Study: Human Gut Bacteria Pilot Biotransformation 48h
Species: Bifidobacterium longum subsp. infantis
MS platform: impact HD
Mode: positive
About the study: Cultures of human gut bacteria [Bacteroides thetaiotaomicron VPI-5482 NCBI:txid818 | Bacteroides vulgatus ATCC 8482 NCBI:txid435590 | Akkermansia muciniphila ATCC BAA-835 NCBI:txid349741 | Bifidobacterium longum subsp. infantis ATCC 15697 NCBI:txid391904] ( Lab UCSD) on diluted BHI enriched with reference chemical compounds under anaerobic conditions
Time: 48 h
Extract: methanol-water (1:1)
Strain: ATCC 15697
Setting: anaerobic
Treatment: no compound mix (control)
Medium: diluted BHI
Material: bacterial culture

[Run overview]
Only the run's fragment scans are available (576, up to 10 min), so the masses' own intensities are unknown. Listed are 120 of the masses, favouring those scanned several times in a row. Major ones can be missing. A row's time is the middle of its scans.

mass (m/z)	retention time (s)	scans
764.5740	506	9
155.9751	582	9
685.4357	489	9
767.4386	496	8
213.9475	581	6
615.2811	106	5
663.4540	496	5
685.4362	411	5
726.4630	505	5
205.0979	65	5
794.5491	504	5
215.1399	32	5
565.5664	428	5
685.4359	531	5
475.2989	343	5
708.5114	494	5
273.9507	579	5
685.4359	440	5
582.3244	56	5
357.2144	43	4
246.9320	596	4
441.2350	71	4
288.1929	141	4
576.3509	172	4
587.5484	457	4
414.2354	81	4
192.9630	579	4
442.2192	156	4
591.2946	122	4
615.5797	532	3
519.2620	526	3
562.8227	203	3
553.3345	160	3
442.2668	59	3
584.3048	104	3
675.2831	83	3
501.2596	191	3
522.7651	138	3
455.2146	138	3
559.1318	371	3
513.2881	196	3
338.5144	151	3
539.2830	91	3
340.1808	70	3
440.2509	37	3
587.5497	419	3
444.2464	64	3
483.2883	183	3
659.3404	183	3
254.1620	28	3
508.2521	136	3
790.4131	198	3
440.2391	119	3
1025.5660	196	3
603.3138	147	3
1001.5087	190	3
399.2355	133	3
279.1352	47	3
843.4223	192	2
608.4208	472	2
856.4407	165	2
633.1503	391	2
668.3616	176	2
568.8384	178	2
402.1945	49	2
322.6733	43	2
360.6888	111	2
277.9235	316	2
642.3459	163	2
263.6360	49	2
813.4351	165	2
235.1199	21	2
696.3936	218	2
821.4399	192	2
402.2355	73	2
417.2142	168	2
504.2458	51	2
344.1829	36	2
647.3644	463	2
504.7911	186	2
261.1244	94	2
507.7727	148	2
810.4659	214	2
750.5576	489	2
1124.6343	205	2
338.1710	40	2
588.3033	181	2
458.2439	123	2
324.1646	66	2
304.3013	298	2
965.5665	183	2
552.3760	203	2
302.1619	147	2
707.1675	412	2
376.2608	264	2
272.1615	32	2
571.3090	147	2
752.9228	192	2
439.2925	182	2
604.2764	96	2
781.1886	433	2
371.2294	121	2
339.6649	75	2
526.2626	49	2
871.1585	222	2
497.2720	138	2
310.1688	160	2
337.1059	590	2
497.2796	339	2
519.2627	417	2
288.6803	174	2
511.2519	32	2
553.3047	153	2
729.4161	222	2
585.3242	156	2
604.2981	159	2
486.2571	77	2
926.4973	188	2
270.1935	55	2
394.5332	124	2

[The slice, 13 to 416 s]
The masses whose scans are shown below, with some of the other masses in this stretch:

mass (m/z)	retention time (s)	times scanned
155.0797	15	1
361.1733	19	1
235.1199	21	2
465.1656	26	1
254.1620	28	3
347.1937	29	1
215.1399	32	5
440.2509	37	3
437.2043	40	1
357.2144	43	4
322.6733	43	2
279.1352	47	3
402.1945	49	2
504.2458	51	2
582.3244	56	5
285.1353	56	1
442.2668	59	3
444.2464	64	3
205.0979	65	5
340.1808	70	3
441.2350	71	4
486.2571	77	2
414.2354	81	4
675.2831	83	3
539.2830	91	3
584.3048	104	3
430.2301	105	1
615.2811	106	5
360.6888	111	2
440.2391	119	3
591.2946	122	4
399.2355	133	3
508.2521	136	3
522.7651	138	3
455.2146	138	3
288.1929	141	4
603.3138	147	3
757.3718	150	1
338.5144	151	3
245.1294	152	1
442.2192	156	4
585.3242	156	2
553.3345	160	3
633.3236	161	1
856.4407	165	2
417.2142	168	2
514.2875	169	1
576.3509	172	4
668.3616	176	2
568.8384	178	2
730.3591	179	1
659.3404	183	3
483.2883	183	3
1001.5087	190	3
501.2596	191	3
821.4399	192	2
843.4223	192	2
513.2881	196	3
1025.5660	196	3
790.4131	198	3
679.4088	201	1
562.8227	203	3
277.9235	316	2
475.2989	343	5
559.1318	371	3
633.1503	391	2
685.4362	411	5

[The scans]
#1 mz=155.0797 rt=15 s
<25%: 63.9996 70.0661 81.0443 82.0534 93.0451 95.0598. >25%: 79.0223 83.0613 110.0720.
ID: Low-mass fragments fit 110.0720 C5H8N3+, 83.0613 C4H7N2+, 70.0661 C4H8N+. Possible markers: 110.0720 (histidine immonium).

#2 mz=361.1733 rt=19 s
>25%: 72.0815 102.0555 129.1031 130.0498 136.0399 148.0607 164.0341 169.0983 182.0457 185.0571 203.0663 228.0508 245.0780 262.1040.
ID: Ion C14H25N4O7+, likely [M+H]+ of C14H24N4O7; structure open. Estimated probability 0.95.
Peaks:
- 72.0815 C4H10N+
- 102.0555 C4H8NO2+
- 129.1031 C6H13N2O+
- 130.0498 C5H8NO3+
- 136.0399 C7H6NO2+
- 148.0607 C5H10NO4+
- 164.0341 C6H4N4O2+•
- 169.0983 C8H13N2O2+
- 182.0457 C8H8NO4+
- 185.0571 C7H9N2O4+
- 228.0508 C9H10NO6+
- 245.0780 C9H13N2O6+
- 262.1040 C9H16N3O6+ (loss of C5H9NO)
Chance of each structure for C14H24N4O7 [M+H]+:
- Val-Asn-Glu, CC(C)C(N)C(=O)NC(CC(N)=O)C(=O)NC(CCC(=O)O)C(=O)O (0.47)
- other (0.53)

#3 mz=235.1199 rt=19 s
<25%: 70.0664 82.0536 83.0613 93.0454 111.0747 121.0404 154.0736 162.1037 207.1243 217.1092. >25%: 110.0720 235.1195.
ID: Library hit: Cyclo(his-pro); C11H14N4O2; [M+H]+; O=C1NC(Cc2cnc[nH]2)C(=O)N2CCCC12.
Peaks:
- 70.0664 C4H8N+
- 83.0613 C4H7N2+
- 93.0454 C5H5N2+
- 110.0720 C5H8N3+
- 121.0404 C6H5N2O+
- 162.1037 C9H12N3+ (loss of C2H3NO2)
- 207.1243 C10H15N4O+ (loss of CO)
- 217.1092 C11H13N4O+ (loss of H2O)
- 235.1195 C11H15N4O2+ (precursor)

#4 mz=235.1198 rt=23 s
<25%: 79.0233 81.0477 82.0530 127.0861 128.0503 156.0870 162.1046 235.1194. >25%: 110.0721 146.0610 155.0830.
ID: [M+H]+ of C11H14N4O2; best candidate, uncertain: Cyclo(his-pro), O=C1C(Cc2cnc[nH]2)N=C(O)C2CCCN12. Estimated probability 0.61. Likely class: Carboxylic acids and derivatives.
Peaks:
- 110.0721 C5H8N3+
- 128.0503 C9H6N+
- 146.0610 C9H8NO+ (loss of C2H7N3O)
- 155.0830 C7H11N2O2+ (loss of C4H4N2)
- 235.1194 C11H15N4O2+ (precursor)
Chance of each structure for C11H14N4O2 [M+H]+:
- Cyclo(his-pro), O=C1C(Cc2cnc[nH]2)N=C(O)C2CCCN12 (0.61)
- O=C1NC2CCCN(C2=O)C1Cc1cnc[nH]1 (in silico) (0.03)
- other (0.36)

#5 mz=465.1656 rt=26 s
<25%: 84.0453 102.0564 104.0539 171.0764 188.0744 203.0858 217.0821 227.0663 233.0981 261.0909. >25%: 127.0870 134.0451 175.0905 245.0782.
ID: Ion C17H29N4O9S+, likely [M+H]+ of C17H28N4O9S; structure open. Estimated probability 0.99.
Peaks:
- 84.0453 C4H6NO+
- 102.0564 C4H8NO2+
- 104.0539 C4H10NS+
- 127.0870 C6H11N2O+
- 134.0451 C4H8NO4+
- 171.0764 C7H11N2O3+
- 175.0905 C7H15N2OS+
- 188.0744 C8H14NO2S+
- 217.0821 C8H13N2O5+
- 245.0782 C9H13N2O6+
- 261.0909 C10H17N2O4S+
Chance of each structure for C17H28N4O9S [M+H]+:
- CSCCC(NC(=O)C(C)N)C(=O)NC(CCC(=O)O)C(=O)NC(CC(=O)O)C(=O)O (in silico) (0.22)
- other (0.78)

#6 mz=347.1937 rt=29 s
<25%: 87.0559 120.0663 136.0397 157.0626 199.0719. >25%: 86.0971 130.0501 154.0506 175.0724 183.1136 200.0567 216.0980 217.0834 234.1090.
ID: Ion C14H27N4O6+, likely [M+H]+ of C14H26N4O6; structure open. Estimated probability 0.98.
Peaks:
- 86.0971 C5H12N+
- 87.0559 C3H7N2O+
- 120.0663 C4H10NO3+
- 130.0501 C5H8NO3+
- 136.0397 C7H6NO2+
- 154.0506 C7H8NO3+
- 157.0626 C6H9N2O3+
- 175.0724 C6H11N2O4+
- 183.1136 C9H15N2O2+
- 199.0719 C8H11N2O4+
- 200.0567 C8H10NO5+
- 217.0834 C8H13N2O5+
- 234.1090 C8H16N3O5+
Chance of each structure for C14H26N4O6 [M+H]+:
- Ile-Asn-Thr, CCC(C)C(N)C(=O)NC(CC(N)=O)C(=O)NC(C(=O)O)C(C)O (0.11)
- Leu-Asn-Thr, CC(C)CC(N)C(=O)NC(CC(N)=O)C(=O)NC(C(=O)O)C(C)O (0.09)
- other (0.80)

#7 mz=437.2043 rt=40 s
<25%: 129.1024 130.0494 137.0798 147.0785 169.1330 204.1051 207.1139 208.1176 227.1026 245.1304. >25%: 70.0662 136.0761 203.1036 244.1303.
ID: Ion C20H29N4O7+, likely [M+H]+ of C20H28N4O7; structure open. Estimated probability 0.99.
Peaks:
- 70.0662 C4H8N+
- 129.1024 C6H13N2O+
- 136.0761 C8H10NO+
- 203.1036 C8H15N2O4+
- 207.1139 C11H15N2O2+
- 244.1303 C10H18N3O4+
- 245.1304 C14H17N2O2+

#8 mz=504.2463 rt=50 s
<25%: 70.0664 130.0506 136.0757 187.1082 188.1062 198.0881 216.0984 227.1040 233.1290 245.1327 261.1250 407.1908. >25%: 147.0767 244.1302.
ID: Ion C24H34N5O7+, likely [M+H]+ of C24H33N5O7; structure open. Estimated probability 0.95. Likely class: Polypeptides.
Peaks:
- 70.0664 C4H8N+
- 130.0506 C5H8NO3+
- 136.0757 C8H10NO+
- 147.0767 C5H11N2O3+
- 187.1082 C8H15N2O3+
- 198.0881 C8H12N3O3+
- 216.0984 C8H14N3O4+
- 227.1040 C10H15N2O4+
- 233.1290 C13H17N2O2+
- 244.1302 C10H18N3O4+
- 261.1250 C14H17N2O3+
Chance of each structure for C24H33N5O7 [M+H]+:
- NC(=O)CCC(NC(=O)C1CCCN1C(=O)C(Cc1ccc(O)cc1)NC(=O)C1CCCN1)C(=O)O (in silico) (0.21)
- other (0.79)

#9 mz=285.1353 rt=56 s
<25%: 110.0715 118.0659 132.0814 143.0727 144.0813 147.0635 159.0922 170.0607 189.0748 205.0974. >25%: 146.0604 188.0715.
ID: Low-mass fragments fit 159.0922 C10H11N2+, 144.0813 C10H10N+, 132.0814 C9H10N+, 118.0659 C8H8N+, 110.0715 C5H8N3+. Ranked ion formulas (unconfirmed): C15H17N4O2+ 0.48.

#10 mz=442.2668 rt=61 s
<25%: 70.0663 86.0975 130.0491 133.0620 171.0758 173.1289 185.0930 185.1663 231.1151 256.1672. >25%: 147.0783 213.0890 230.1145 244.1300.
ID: Ion C20H36N5O6+, likely [M+H]+ of C20H35N5O6; structure open. Estimated probability 0.92.
Peaks:
- 70.0663 C4H8N+
- 86.0975 C5H12N+
- 133.0620 C4H9N2O3+
- 173.1289 C8H17N2O2+
- 185.0930 C8H13N2O3+
- 185.1663 C10H21N2O+
- 213.0890 C9H13N2O4+
- 230.1145 C9H16N3O4+
- 244.1300 C10H18N3O4+
- 256.1672 C12H22N3O3+
Chance of each structure for C20H35N5O6 [M+H]+:
- CCC(C)C(N)C(=O)NC(C(=O)N1CCCC1C(=O)NC(CC(N)=O)C(=O)O)C(C)C (in silico) (0.08)
- CC(C)CC(N)C(=O)NC(C(=O)N1CCCC1C(=O)NC(CC(N)=O)C(=O)O)C(C)C (in silico) (0.04)
- other (0.88)

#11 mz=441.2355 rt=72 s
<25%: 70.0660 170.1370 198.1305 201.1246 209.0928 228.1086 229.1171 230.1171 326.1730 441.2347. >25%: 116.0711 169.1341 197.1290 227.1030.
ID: Ion C20H33N4O7+, likely [M+H]+ of C20H32N4O7; structure open. Estimated probability 0.97.
Peaks:
- 70.0660 C4H8N+
- 116.0711 C5H10NO2+
- 169.1341 C9H17N2O+
- 197.1290 C10H17N2O2+
- 201.1246 C9H17N2O3+
- 209.0928 C10H13N2O3+
- 227.1030 C10H15N2O4+
- 326.1730 C15H24N3O5+
- 441.2347 C20H33N4O7+ (precursor)
Chance of each structure for C20H32N4O7 [M+H]+:
- CC(C)C(NC(=O)C1CCCN1)C(=O)NC(CCC(=O)O)C(=O)N1CCCC1C(=O)O (in silico) (0.22)
- other (0.78)

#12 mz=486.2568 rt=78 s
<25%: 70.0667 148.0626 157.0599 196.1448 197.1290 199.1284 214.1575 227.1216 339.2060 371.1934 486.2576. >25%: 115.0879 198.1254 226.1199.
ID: Ion C21H36N5O8+, likely [M+H]+ of C21H35N5O8; structure open. Estimated probability 0.99.
Peaks:
- 115.0879 C5H11N2O+
- 148.0626 C6H6N5+
- 196.1448 C10H18N3O+
- 197.1290 C10H17N2O2+
- 198.1254 C9H16N3O2+
- 226.1199 C10H16N3O3+
- 339.2060 C18H29NO5+•
- 371.1934 C16H27N4O6+
- 486.2576 C21H36N5O8+ (precursor)

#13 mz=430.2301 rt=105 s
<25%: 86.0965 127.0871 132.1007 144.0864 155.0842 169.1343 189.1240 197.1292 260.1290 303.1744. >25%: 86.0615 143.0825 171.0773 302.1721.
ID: Ion C18H32N5O7+, likely [M+H]+ of C18H31N5O7; structure open. Estimated probability 0.97.
Peaks:
- 86.0965 C5H12N+
- 127.0871 C6H11N2O+
- 143.0825 C6H11N2O2+
- 169.1343 C9H17N2O+
- 171.0773 C7H11N2O3+
- 189.1240 C8H17N2O3+
- 197.1292 C10H17N2O2+
- 260.1290 C15H18NO3+
- 302.1721 C13H24N3O5+

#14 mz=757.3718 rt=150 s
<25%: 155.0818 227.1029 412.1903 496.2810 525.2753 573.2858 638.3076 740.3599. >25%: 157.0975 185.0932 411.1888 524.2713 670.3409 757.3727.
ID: Ion C32H53N8O13+, likely [M+H]+ of C32H52N8O13; structure open. Estimated probability 0.93.
Peaks:
- 155.0818 C7H11N2O2+
- 157.0975 C7H13N2O2+
- 185.0932 C8H13N2O3+
- 227.1029 C8H13N5O3+•
- 525.2753 C16H41N6O13+
- 638.3076 C29H44N5O11+
- 757.3727 C32H53N8O13+ (precursor)

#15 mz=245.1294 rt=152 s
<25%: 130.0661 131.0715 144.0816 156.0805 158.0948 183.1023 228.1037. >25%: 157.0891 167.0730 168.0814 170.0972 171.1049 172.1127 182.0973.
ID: Ion formula C14H17N2O2+; adduct and structure open. Estimated probability 1.00.
Peaks:
- 130.0661 C9H8N+
- 144.0816 C10H10N+
- 157.0891 C11H11N+•
- 167.0730 C12H9N+•
- 168.0814 C12H10N+ (loss of C2H7NO2)
- 170.0972 C12H12N+ (loss of C2H5NO2)
- 171.1049 C12H13N+•
- 172.1127 C12H14N+ (loss of C2H3NO2)
- 182.0973 C13H12N+ (loss of CH5NO2)
- 228.1037 C14H14NO2+ (loss of NH3)

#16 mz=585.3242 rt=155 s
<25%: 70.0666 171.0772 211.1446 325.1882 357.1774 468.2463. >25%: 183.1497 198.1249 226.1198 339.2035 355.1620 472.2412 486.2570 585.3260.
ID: [M+H]+ of C26H44N6O9; a weak lead is CC(C)CC(NC(=O)C(CCC(N)=O)NC(=O)C1CCCN1C(=O)C(N)C(C)C)C(=O)NC(CCC(=O)O)C(=O)O or something close to it. Estimated probability 0.52.
Peaks:
- 171.0772 C7H11N2O3+
- 183.1497 C10H19N2O+
- 198.1249 C9H16N3O2+
- 211.1446 C11H19N2O2+
- 226.1198 C10H16N3O3+
- 355.1620 C15H23N4O6+
- 468.2463 C21H34N5O7+
- 472.2412 C20H34N5O8+
- 486.2570 C21H36N5O8+ (loss of C5H9NO)
- 585.3260 C26H45N6O9+ (precursor)
Chance of each structure for C26H44N6O9 [M+H]+:
- CC(C)CC(NC(=O)C(CCC(N)=O)NC(=O)C1CCCN1C(=O)C(N)C(C)C)C(=O)NC(CCC(=O)O)C(=O)O (0.21)
- CCC(C)C(NC(=O)C(CCC(N)=O)NC(=O)C1CCCN1C(=O)C(N)C(C)C)C(=O)NC(CCC(=O)O)C(=O)O (in silico) (0.04)
- other (0.75)

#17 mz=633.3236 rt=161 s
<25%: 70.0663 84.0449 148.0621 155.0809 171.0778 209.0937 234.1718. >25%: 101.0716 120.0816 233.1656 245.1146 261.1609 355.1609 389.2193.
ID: Ion C30H45N6O9+, likely [M+H]+ of C30H44N6O9; structure open. Estimated probability 0.95. Likely class: Polypeptides.
Peaks:
- 70.0663 C4H8N+
- 84.0449 C4H6NO+
- 101.0716 C4H9N2O+
- 120.0816 C8H10N+
- 155.0809 C5H9N5O+•
- 171.0778 C7H11N2O3+
- 209.0937 C10H13N2O3+
- 233.1656 C14H21N2O+
- 245.1146 C10H17N2O5+
- 261.1609 C15H21N2O2+
Chance of each structure for C30H44N6O9 [M+H]+:
- CC(C)CC(NC(=O)C(N)Cc1ccccc1)C(=O)NC(CCC(N)=O)C(=O)N1CCCC1C(=O)NC(CCC(=O)O)C(=O)O (in silico) (0.10)
- CCC(C)C(NC(=O)C(N)Cc1ccccc1)C(=O)NC(CCC(N)=O)C(=O)N1CCCC1C(=O)NC(CCC(=O)O)C(=O)O (in silico) (0.03)
- other (0.87)

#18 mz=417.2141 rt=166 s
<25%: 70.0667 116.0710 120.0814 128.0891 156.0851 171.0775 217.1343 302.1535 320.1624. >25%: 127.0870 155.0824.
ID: Ion C21H29N4O5+, likely [M+H]+ of C21H28N4O5; structure open. Estimated probability 0.97. Likely class: Polypeptides.
Peaks:
- 116.0710 C5H10NO2+
- 120.0814 C8H10N+
- 127.0870 C6H11N2O+
- 155.0824 C7H11N2O2+
- 171.0775 C7H11N2O3+
- 217.1343 C13H17N2O+
- 320.1624 C16H22N3O4+ (loss of C5H7NO)
Chance of each structure for C21H28N4O5 [M+H]+:
- NCC(=O)N1CCCC1C(=O)NC(Cc1ccccc1)C(=O)N1CCCC1C(=O)O (in silico) (0.21)
- other (0.79)

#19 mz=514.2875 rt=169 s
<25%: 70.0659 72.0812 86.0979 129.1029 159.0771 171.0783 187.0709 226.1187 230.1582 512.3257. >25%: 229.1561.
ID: Ion C23H40N5O8+, likely [M+H]+ of C23H39N5O8; structure open. Estimated probability 0.92.
Peaks:
- 70.0659 C4H8N+
- 72.0812 C4H10N+
- 129.1029 C6H13N2O+
- 159.0771 C6H11N2O3+
- 171.0783 C7H11N2O3+
- 187.0709 C5H9N5O3+•
- 229.1561 C11H21N2O3+

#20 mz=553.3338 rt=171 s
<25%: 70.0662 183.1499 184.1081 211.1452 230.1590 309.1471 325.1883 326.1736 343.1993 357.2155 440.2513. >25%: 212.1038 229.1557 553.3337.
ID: Ion C26H45N6O7+, likely [M+H]+ of C26H44N6O7; structure open. Estimated probability 0.98.
Peaks:
- 70.0662 C4H8N+
- 183.1499 C10H19N2O+
- 211.1452 C11H19N2O2+
- 212.1038 C9H14N3O3+
- 229.1557 C11H21N2O3+
- 309.1471 C15H21N2O5+
- 325.1883 C15H25N4O4+
- 326.1736 C15H24N3O5+
- 343.1993 C15H27N4O5+
- 357.2155 C16H29N4O5+
- 440.2513 C20H34N5O6+
- 553.3337 C26H45N6O7+ (precursor)

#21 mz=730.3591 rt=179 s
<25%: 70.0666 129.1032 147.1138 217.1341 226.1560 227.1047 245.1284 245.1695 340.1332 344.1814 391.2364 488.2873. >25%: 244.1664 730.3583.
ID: Low-mass fragments fit 147.1138 C6H15N2O2+, 129.1032 C6H13N2O+.

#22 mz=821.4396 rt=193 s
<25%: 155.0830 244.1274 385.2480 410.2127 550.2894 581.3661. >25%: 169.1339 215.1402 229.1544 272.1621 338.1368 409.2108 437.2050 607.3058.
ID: Ion C38H61N8O12+, likely [M+H]+ of C38H60N8O12; structure open. Estimated probability 0.89.
Peaks:
- 155.0830 C7H11N2O2+
- 169.1339 C9H17N2O+
- 215.1402 C10H19N2O3+
- 244.1274 C5H18N5O6+
- 272.1621 C12H22N3O4+
- 607.3058 C23H43N8O11+
Chance of each structure for C38H60N8O12 [M+H]+:
- CC(C)CC(NC(=O)C(NC(=O)C1CCCN1C(=O)C(CCC(=O)O)NC(=O)C1CCC(=O)N1)C(C)C)C(=O)NCC(=O)N1CCCC1C(=O)NC(C(=O)O)C(C)C (in silico) (0.20)
- other (0.80)

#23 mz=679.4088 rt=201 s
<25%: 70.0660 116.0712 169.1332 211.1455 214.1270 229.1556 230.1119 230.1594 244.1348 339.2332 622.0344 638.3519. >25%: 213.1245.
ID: Low-mass fragments fit 116.0712 C5H10NO2+, 70.0660 C4H8N+.

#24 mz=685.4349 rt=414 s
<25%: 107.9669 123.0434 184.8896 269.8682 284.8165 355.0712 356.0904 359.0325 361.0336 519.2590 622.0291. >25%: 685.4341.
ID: Reads as siloxane background ion. This scan alone may not settle the call. Estimated probability 0.89.

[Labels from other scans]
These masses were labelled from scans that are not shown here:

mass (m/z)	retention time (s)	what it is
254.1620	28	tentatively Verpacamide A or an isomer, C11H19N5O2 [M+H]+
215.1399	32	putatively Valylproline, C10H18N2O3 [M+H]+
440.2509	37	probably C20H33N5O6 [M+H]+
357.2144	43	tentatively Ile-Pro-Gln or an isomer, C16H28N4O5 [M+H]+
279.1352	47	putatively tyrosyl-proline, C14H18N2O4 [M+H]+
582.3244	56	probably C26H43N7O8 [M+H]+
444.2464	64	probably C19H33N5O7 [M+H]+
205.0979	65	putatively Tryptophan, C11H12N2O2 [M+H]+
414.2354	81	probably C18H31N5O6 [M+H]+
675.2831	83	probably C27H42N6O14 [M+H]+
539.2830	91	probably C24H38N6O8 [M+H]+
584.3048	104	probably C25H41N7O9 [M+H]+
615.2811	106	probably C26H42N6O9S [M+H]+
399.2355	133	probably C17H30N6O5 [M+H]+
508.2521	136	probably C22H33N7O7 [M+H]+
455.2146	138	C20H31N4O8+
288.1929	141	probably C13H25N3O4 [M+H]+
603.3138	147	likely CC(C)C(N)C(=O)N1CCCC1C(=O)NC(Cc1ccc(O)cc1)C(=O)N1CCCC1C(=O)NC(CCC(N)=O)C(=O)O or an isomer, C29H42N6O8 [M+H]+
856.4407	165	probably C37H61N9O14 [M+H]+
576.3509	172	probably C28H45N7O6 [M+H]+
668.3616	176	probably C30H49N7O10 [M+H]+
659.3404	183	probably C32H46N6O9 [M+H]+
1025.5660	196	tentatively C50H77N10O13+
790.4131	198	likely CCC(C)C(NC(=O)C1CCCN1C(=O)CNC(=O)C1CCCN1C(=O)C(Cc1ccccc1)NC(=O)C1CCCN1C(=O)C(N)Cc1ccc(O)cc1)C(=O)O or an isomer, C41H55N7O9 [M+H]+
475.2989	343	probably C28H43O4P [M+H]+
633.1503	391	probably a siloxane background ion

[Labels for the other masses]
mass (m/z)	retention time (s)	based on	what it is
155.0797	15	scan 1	no label
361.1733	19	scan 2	probably C14H24N4O7 [M+H]+
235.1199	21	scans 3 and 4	putatively Cyclo(his-pro), C11H14N4O2 [M+H]+
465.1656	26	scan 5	probably C17H28N4O9S [M+H]+
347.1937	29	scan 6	probably C14H26N4O6 [M+H]+
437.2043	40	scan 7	probably C20H28N4O7 [M+H]+
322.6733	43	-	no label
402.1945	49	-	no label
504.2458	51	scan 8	probably C24H33N5O7 [M+H]+
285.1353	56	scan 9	no label
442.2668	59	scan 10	probably C20H35N5O6 [M+H]+
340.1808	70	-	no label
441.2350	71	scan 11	probably C20H32N4O7 [M+H]+
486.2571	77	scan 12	probably C21H35N5O8 [M+H]+
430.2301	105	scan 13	probably C18H31N5O7 [M+H]+
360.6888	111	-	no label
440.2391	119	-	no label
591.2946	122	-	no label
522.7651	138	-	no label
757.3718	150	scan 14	probably C32H52N8O13 [M+H]+
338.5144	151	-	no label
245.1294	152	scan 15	C14H17N2O2+
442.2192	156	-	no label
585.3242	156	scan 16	tentatively CC(C)CC(NC(=O)C(CCC(N)=O)NC(=O)C1CCCN1C(=O)C(N)C(C)C)C(=O)NC(CCC(=O)O)C(=O)O or an isomer, C26H44N6O9 [M+H]+
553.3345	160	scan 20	probably C26H44N6O7 [M+H]+
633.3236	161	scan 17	probably C30H44N6O9 [M+H]+
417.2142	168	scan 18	probably C21H28N4O5 [M+H]+
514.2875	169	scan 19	probably C23H39N5O8 [M+H]+
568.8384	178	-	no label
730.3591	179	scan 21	no label
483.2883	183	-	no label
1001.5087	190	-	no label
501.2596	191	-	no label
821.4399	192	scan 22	probably C38H60N8O12 [M+H]+
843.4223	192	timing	probably [M+Na]+ of the molecule that gives 821.4399 (C38H60N8O12)
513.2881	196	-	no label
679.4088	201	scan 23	no label
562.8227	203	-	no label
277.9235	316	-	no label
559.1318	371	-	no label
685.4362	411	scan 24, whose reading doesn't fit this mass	no label

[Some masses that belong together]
- At 192 s, 2 masses probably come from one molecule, C38H60N8O12: 821.4399 [M+H]+ and 843.4223 [M+Na]+.